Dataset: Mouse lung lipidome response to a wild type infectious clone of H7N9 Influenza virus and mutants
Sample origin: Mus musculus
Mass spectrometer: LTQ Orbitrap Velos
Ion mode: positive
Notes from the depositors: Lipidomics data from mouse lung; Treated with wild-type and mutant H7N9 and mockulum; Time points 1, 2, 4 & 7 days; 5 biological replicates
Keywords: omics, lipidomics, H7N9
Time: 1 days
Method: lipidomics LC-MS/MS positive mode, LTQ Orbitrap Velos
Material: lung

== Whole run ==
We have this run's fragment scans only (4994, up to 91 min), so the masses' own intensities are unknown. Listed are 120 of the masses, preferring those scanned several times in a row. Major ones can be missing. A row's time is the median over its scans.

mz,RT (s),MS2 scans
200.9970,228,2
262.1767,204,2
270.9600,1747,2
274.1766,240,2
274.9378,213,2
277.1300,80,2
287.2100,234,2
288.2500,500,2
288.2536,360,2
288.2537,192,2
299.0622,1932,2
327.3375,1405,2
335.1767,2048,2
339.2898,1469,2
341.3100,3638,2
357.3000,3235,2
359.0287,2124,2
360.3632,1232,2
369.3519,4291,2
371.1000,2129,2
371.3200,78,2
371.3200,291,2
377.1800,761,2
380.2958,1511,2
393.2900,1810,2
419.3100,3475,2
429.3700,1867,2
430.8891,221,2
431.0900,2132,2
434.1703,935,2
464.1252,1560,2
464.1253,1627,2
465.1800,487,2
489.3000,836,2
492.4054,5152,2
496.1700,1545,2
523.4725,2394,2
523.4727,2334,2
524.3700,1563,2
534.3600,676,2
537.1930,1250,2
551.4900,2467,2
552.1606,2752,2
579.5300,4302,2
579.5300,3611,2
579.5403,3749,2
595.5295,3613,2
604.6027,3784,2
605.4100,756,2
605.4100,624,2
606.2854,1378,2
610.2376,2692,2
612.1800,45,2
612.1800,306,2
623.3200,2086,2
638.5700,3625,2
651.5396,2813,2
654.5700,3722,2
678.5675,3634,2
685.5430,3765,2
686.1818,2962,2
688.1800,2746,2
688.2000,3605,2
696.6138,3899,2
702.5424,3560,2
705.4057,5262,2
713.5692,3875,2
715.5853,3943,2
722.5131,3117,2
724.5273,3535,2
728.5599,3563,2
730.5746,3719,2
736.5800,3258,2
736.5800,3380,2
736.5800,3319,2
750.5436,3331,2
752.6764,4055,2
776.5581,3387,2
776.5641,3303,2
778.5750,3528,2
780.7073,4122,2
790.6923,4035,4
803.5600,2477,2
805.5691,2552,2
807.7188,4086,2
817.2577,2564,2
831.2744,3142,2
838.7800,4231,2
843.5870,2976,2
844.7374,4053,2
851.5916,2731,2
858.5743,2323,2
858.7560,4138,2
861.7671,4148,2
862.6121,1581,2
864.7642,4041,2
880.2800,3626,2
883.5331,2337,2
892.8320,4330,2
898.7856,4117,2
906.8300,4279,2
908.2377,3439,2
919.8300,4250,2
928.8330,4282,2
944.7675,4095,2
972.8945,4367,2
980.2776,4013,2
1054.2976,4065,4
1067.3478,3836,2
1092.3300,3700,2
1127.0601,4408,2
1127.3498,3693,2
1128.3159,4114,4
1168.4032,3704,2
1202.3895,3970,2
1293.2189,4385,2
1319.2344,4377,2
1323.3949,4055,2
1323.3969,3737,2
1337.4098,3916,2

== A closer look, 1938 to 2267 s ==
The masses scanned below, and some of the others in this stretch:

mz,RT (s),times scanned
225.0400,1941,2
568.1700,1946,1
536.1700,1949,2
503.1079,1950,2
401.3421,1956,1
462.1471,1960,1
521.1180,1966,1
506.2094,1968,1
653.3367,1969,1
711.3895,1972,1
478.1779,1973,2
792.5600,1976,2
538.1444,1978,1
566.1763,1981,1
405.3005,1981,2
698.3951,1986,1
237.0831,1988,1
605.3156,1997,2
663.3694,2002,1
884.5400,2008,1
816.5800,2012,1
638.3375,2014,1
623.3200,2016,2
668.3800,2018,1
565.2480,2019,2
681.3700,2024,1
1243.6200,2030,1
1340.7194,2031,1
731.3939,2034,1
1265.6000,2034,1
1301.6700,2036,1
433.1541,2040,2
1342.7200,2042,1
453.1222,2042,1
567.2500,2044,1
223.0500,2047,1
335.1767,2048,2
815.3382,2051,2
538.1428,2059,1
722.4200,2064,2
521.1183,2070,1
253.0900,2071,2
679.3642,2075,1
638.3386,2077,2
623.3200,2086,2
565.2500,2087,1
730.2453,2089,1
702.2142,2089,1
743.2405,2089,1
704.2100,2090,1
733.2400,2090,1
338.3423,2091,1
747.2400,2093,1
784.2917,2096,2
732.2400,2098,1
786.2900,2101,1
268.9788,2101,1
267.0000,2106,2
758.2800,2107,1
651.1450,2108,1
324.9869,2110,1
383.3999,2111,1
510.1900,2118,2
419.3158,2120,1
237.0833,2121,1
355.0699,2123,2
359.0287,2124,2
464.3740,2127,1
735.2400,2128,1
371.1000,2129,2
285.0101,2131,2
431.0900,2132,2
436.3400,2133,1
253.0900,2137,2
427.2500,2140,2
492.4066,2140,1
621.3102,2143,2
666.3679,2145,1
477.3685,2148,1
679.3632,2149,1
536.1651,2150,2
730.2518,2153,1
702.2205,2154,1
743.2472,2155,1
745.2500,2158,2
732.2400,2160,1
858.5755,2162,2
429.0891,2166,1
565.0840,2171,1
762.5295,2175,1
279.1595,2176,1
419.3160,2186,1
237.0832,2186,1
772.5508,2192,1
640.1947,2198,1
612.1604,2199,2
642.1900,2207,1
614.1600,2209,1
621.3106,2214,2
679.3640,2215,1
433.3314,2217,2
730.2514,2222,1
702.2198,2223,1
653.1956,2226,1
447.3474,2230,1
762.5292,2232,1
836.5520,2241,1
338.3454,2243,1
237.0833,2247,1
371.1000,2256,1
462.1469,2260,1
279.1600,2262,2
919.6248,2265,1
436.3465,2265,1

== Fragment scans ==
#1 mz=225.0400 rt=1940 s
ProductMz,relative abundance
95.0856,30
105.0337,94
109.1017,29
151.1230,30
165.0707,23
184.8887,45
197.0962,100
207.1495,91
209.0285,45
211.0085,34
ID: Unknown.

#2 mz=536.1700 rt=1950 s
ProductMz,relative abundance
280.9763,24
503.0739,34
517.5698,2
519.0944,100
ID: Reads as siloxane background ion. A better scan would help confirm this. Confidence 0.93.

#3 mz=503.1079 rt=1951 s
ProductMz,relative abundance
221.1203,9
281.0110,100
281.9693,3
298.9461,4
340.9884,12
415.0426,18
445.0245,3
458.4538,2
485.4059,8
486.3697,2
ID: Reads as siloxane background ion. A better scan would help confirm this. Confidence 0.93.

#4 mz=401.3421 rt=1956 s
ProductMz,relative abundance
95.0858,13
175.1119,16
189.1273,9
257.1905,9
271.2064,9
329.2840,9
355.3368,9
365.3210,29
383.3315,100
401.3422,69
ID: Composition C27H45O2+; not identified further. Confidence 1.00. Likely class: Steroids and steroid derivatives.

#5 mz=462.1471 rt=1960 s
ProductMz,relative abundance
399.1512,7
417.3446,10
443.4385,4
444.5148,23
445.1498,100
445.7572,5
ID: Reads as siloxane background ion. A better scan would help confirm this. Confidence 0.93.

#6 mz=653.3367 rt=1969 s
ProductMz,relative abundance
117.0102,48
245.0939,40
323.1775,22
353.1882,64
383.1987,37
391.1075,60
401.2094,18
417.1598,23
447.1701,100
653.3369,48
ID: Best ion formula, uncertain: C34H55O8P2+. Confidence 0.57.

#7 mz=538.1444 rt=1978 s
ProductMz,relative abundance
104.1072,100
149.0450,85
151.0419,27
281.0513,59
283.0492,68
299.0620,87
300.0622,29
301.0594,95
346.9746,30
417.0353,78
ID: Small ions: 149.0450 C5H9O5+, 104.1072 C5H14NO+. Possible markers: 104.1072 (choline).

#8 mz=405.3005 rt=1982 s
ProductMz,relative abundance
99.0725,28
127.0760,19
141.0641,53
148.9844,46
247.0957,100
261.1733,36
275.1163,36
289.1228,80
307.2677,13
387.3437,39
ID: Best ion formula, uncertain: C25H41O4+. A better scan would help confirm this. Some main peaks are unassigned, so the spectrum may be mixed.

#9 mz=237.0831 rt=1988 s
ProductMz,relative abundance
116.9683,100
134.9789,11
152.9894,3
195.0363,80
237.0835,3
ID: Reads as inorganic or metal-containing ion. Confidence 0.93.

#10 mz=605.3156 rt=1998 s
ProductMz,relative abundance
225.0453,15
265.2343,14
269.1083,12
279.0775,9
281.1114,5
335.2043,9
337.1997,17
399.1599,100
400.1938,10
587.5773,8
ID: Best ion formula, uncertain: C33H51O6P2+. A better scan would help confirm this.

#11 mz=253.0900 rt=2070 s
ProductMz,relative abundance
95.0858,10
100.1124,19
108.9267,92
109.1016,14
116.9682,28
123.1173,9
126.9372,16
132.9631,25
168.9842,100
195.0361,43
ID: Small ions: 123.1173 C9H15+, 109.1016 C8H13+, 95.0858 C7H11+.

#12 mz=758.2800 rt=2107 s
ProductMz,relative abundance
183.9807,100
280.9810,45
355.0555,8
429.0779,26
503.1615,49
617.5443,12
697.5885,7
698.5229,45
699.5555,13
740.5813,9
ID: Reads as siloxane background ion. A better scan would help confirm this. Confidence 0.92.

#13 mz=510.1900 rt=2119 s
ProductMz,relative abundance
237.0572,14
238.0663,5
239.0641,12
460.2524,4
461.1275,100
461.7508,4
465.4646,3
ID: Ranked ion formulas (unconfirmed): C23H32N3O8S+ 0.13.

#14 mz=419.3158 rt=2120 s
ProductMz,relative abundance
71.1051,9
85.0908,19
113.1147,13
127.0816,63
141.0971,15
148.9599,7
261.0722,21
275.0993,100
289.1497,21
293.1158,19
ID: Composition C26H43O4+; not identified further. A better scan would help confirm this. Some main peaks are unassigned, so the spectrum may be mixed.

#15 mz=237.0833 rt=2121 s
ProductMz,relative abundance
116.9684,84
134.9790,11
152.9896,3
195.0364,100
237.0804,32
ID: Reads as inorganic or metal-containing ion. Confidence 0.93.

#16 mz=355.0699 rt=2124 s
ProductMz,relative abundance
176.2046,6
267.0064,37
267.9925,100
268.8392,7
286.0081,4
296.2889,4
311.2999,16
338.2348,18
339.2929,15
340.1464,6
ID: Reads as siloxane background ion. A better scan would help confirm this. Confidence 0.93.

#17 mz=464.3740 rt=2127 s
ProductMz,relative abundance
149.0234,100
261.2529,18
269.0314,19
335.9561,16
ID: C28H50NO4+; most likely C28H46O4 as [M+NH4]+. No structure assigned. Confidence 0.72. Likely class: Benzene and substituted derivatives.
Chance of each structure for C28H46O4 [M+NH4]+:
Didecyl phthalate, CCCCCCCCCCOC(=O)c1ccccc1C(=O)OCCCCCCCCCC, p=0.28
something else, p=0.72

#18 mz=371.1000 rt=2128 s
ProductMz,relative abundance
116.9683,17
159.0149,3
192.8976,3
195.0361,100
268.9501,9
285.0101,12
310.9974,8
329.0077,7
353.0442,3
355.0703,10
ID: Reads as siloxane background ion. A better scan would help confirm this. Confidence 0.87.

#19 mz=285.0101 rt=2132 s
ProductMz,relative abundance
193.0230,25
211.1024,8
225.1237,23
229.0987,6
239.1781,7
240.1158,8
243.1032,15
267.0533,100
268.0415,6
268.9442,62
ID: Reads as inorganic or metal-containing ion. A better scan would help confirm this. Confidence 0.78.

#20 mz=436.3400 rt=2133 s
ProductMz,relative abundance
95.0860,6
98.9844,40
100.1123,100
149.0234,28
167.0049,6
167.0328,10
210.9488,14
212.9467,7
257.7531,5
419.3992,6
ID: Small ions: 100.1123 C6H14N+, 95.0860 C7H11+.

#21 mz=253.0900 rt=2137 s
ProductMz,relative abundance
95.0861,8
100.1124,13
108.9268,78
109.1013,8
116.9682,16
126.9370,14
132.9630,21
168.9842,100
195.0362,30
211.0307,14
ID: Small ions: 109.1013 C8H13+, 95.0861 C7H11+.

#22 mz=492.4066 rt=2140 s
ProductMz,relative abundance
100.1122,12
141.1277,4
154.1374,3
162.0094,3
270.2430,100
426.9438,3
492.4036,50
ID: Best ion formula, uncertain: C30H54NO4+. Confidence 0.74.

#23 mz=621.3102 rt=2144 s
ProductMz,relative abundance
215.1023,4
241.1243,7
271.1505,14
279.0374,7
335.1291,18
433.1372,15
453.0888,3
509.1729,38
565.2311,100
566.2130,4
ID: Composition C33H51O7P2+; not identified further. A better scan would help confirm this. Some main peaks are unassigned, so the spectrum may be mixed.

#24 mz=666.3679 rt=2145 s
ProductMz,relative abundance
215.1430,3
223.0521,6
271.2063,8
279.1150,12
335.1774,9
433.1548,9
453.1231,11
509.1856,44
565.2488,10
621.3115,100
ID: Mass differences fit C2H7N to 621.3115. Ranked ion formulas (unconfirmed): C29H57NNaO14+ 0.17.

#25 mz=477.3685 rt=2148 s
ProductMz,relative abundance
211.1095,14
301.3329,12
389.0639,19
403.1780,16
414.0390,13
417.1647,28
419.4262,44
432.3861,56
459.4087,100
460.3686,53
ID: Best ion formula, uncertain: C28H49N2O4+. A better scan would help confirm this. Some main peaks are unassigned, so the spectrum may be mixed.

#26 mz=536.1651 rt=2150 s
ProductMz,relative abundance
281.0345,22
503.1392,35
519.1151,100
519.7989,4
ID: Reads as siloxane background ion. A better scan would help confirm this. Confidence 0.93.

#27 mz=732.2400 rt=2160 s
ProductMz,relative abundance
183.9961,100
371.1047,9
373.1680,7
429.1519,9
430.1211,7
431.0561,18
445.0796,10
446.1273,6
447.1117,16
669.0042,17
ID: Ranked ion formulas (unconfirmed): C37H38N3O13+ 0.10.

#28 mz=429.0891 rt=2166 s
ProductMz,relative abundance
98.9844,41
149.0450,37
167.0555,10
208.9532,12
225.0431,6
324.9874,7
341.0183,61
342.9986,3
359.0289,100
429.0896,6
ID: Reads as siloxane background ion. Confidence 0.95.

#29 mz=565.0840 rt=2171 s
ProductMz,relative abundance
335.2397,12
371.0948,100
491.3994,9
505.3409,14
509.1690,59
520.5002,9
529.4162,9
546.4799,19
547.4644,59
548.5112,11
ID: Best ion formula, uncertain: C16H27N2O16P2+. Some main peaks are unassigned, so the spectrum may be mixed.

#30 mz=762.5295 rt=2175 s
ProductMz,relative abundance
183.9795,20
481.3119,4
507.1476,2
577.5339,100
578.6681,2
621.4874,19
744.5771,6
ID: A weak lead: PS 34:1, C40H76NO10P, [M+H]+. A better scan would help confirm this. Confidence 0.58.

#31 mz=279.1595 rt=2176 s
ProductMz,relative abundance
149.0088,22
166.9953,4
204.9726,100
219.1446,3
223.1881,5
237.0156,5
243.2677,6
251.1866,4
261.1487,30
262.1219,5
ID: Mass differences fit H2O to 261.1487. Best ion formula, uncertain: C16H23O4+. A better scan would help confirm this. Some main peaks are unassigned, so the spectrum may be mixed.

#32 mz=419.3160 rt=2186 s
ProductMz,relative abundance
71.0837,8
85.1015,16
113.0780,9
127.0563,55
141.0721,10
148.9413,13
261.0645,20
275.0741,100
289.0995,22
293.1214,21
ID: Best ion formula, uncertain: C26H43O4+. A better scan would help confirm this. Some main peaks are unassigned, so the spectrum may be mixed.

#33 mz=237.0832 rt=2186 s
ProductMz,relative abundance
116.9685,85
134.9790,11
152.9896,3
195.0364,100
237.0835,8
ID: Reads as inorganic or metal-containing ion. Confidence 0.93.

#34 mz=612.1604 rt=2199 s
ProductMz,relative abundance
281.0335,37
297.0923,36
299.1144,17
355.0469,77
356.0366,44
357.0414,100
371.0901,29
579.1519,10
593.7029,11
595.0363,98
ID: Reads as siloxane background ion. A better scan would help confirm this. Confidence 0.93.

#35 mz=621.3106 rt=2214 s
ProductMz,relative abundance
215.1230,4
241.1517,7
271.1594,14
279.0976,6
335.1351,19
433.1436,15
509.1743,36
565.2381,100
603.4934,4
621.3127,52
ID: Composition C33H51O7P2+; not identified further. A better scan would help confirm this. Some main peaks are unassigned, so the spectrum may be mixed.

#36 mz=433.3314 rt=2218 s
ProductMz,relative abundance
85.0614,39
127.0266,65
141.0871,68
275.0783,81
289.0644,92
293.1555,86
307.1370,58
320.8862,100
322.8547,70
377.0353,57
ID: Best ion formula, uncertain: C27H45O4+. Some main peaks are unassigned, so the spectrum may be mixed.

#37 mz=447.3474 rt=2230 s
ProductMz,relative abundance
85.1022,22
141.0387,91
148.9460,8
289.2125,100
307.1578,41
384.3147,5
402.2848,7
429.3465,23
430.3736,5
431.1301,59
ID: Best ion formula, uncertain: C28H47O4+. Some main peaks are unassigned, so the spectrum may be mixed.

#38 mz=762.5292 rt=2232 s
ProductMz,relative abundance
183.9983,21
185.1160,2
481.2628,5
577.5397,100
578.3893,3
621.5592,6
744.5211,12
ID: Mass differences fit H2O to 744.5211. Composition C40H77NO10P+; not identified further. A better scan would help confirm this.

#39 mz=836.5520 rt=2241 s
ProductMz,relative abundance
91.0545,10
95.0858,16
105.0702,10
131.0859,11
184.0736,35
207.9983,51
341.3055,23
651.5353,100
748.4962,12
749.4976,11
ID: Small ions: 131.0859 C10H11+, 105.0702 C8H9+, 95.0858 C7H11+, 91.0545 C7H7+.

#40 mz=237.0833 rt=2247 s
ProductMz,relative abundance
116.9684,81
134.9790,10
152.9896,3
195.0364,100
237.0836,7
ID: Reads as inorganic or metal-containing ion. Confidence 0.93.

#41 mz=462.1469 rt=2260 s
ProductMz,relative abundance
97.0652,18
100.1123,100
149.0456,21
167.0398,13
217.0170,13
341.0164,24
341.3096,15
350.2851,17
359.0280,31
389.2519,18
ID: Reads as siloxane background ion. Confidence 0.95.

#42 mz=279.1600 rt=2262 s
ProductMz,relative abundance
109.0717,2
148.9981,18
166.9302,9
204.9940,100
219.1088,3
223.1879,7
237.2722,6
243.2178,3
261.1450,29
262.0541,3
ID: Composition C16H23O4+; not identified further. A better scan would help confirm this. Some main peaks are unassigned, so the spectrum may be mixed.

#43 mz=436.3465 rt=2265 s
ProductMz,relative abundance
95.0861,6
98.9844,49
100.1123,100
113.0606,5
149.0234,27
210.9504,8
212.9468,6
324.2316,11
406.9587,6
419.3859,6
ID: Small ions: 100.1123 C6H14N+, 95.0861 C7H11+.

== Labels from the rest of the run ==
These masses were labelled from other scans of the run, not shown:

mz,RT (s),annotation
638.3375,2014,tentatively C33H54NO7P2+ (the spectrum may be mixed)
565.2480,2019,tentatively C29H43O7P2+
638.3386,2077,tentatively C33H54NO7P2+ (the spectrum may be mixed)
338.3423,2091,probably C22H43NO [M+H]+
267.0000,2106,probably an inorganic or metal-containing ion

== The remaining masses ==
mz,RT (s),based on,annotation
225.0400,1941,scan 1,unassigned
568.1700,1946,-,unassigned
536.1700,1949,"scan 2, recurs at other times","probably a siloxane background ion (perhaps background, or a peak's tail)"
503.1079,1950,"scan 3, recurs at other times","probably a siloxane background ion (perhaps background, or a peak's tail)"
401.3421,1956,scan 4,C27H45O2+
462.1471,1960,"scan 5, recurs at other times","probably a siloxane background ion (perhaps background, or a peak's tail)"
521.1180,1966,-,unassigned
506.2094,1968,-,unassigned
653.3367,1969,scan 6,tentatively C34H55O8P2+
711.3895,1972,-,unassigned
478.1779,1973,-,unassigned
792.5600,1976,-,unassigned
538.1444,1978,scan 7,unassigned
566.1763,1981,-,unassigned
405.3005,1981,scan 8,tentatively C25H41O4+ (the spectrum may be mixed)
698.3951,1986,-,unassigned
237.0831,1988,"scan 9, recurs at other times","probably an inorganic or metal-containing ion (perhaps background, or a peak's tail)"
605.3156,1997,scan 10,tentatively C33H51O6P2+
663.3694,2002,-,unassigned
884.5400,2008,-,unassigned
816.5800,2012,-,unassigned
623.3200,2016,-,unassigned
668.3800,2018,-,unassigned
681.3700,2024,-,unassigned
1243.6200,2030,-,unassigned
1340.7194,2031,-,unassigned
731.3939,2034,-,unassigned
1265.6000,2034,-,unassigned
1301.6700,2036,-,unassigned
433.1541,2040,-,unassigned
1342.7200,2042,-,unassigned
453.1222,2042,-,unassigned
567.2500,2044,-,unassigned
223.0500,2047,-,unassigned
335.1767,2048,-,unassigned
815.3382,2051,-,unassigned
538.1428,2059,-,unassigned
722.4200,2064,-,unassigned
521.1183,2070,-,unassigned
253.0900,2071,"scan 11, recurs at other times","unassigned (perhaps background, or a peak's tail)"
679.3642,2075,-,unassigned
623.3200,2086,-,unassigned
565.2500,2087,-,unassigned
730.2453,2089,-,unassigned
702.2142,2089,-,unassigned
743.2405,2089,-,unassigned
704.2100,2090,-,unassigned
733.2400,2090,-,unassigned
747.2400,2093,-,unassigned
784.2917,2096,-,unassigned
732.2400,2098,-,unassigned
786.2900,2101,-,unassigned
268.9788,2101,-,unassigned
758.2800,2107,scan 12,probably a siloxane background ion
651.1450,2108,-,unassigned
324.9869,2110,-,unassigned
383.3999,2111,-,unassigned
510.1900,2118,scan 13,unassigned
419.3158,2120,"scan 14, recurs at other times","probably C26H43O4+ (the spectrum may be mixed) (perhaps background, or a peak's tail)"
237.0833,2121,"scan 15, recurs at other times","probably an inorganic or metal-containing ion (perhaps background, or a peak's tail)"
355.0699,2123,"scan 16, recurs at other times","probably a siloxane background ion (perhaps background, or a peak's tail)"
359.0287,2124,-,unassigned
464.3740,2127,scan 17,probably C28H46O4 [M+NH4]+
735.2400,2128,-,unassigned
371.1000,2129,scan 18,probably a siloxane background ion
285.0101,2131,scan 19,probably an inorganic or metal-containing ion
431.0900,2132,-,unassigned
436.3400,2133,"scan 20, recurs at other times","unassigned (perhaps background, or a peak's tail)"
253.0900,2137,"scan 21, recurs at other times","unassigned (perhaps background, or a peak's tail)"
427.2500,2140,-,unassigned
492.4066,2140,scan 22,tentatively C30H54NO4+
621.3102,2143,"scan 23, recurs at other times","probably C33H51O7P2+ (the spectrum may be mixed) (perhaps background, or a peak's tail)"
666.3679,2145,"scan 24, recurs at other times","unassigned (perhaps background, or a peak's tail)"
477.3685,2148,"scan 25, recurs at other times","tentatively C28H49N2O4+ (the spectrum may be mixed) (perhaps background, or a peak's tail)"
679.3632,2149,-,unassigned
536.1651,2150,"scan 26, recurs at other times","probably a siloxane background ion (perhaps background, or a peak's tail)"
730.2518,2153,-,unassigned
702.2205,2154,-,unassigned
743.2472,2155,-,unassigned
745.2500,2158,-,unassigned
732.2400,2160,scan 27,unassigned
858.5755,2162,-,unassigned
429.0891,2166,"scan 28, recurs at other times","probably a siloxane background ion (perhaps background, or a peak's tail)"
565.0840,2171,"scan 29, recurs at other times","tentatively C16H27N2O16P2+ (the spectrum may be mixed) (perhaps background, or a peak's tail)"
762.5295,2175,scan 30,"tentatively PS 34:1, C40H76NO10P [M+H]+"
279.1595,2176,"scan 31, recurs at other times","tentatively C16H23O4+ (the spectrum may be mixed) (perhaps background, or a peak's tail)"
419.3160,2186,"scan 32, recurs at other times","tentatively C26H43O4+ (the spectrum may be mixed) (perhaps background, or a peak's tail)"
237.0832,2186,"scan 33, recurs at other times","probably an inorganic or metal-containing ion (perhaps background, or a peak's tail)"
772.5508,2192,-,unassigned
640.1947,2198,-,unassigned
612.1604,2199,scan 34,probably a siloxane background ion
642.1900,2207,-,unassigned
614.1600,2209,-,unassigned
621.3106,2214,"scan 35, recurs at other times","probably C33H51O7P2+ (the spectrum may be mixed) (perhaps background, or a peak's tail)"
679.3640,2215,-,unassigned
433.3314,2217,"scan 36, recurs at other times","tentatively C27H45O4+ (the spectrum may be mixed) (perhaps background, or a peak's tail)"
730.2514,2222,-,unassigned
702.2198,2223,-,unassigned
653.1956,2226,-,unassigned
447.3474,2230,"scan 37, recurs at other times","tentatively C28H47O4+ (the spectrum may be mixed) (perhaps background, or a peak's tail)"
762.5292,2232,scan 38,probably C40H77NO10P+
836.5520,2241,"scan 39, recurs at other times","unassigned (perhaps background, or a peak's tail)"
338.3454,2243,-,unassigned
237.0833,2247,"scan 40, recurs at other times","probably an inorganic or metal-containing ion (perhaps background, or a peak's tail)"
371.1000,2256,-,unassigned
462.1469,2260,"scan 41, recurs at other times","probably a siloxane background ion (perhaps background, or a peak's tail)"
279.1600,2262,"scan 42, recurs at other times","probably C16H23O4+ (the spectrum may be mixed) (perhaps background, or a peak's tail)"
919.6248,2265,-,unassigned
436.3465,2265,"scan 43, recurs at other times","unassigned (perhaps background, or a peak's tail)"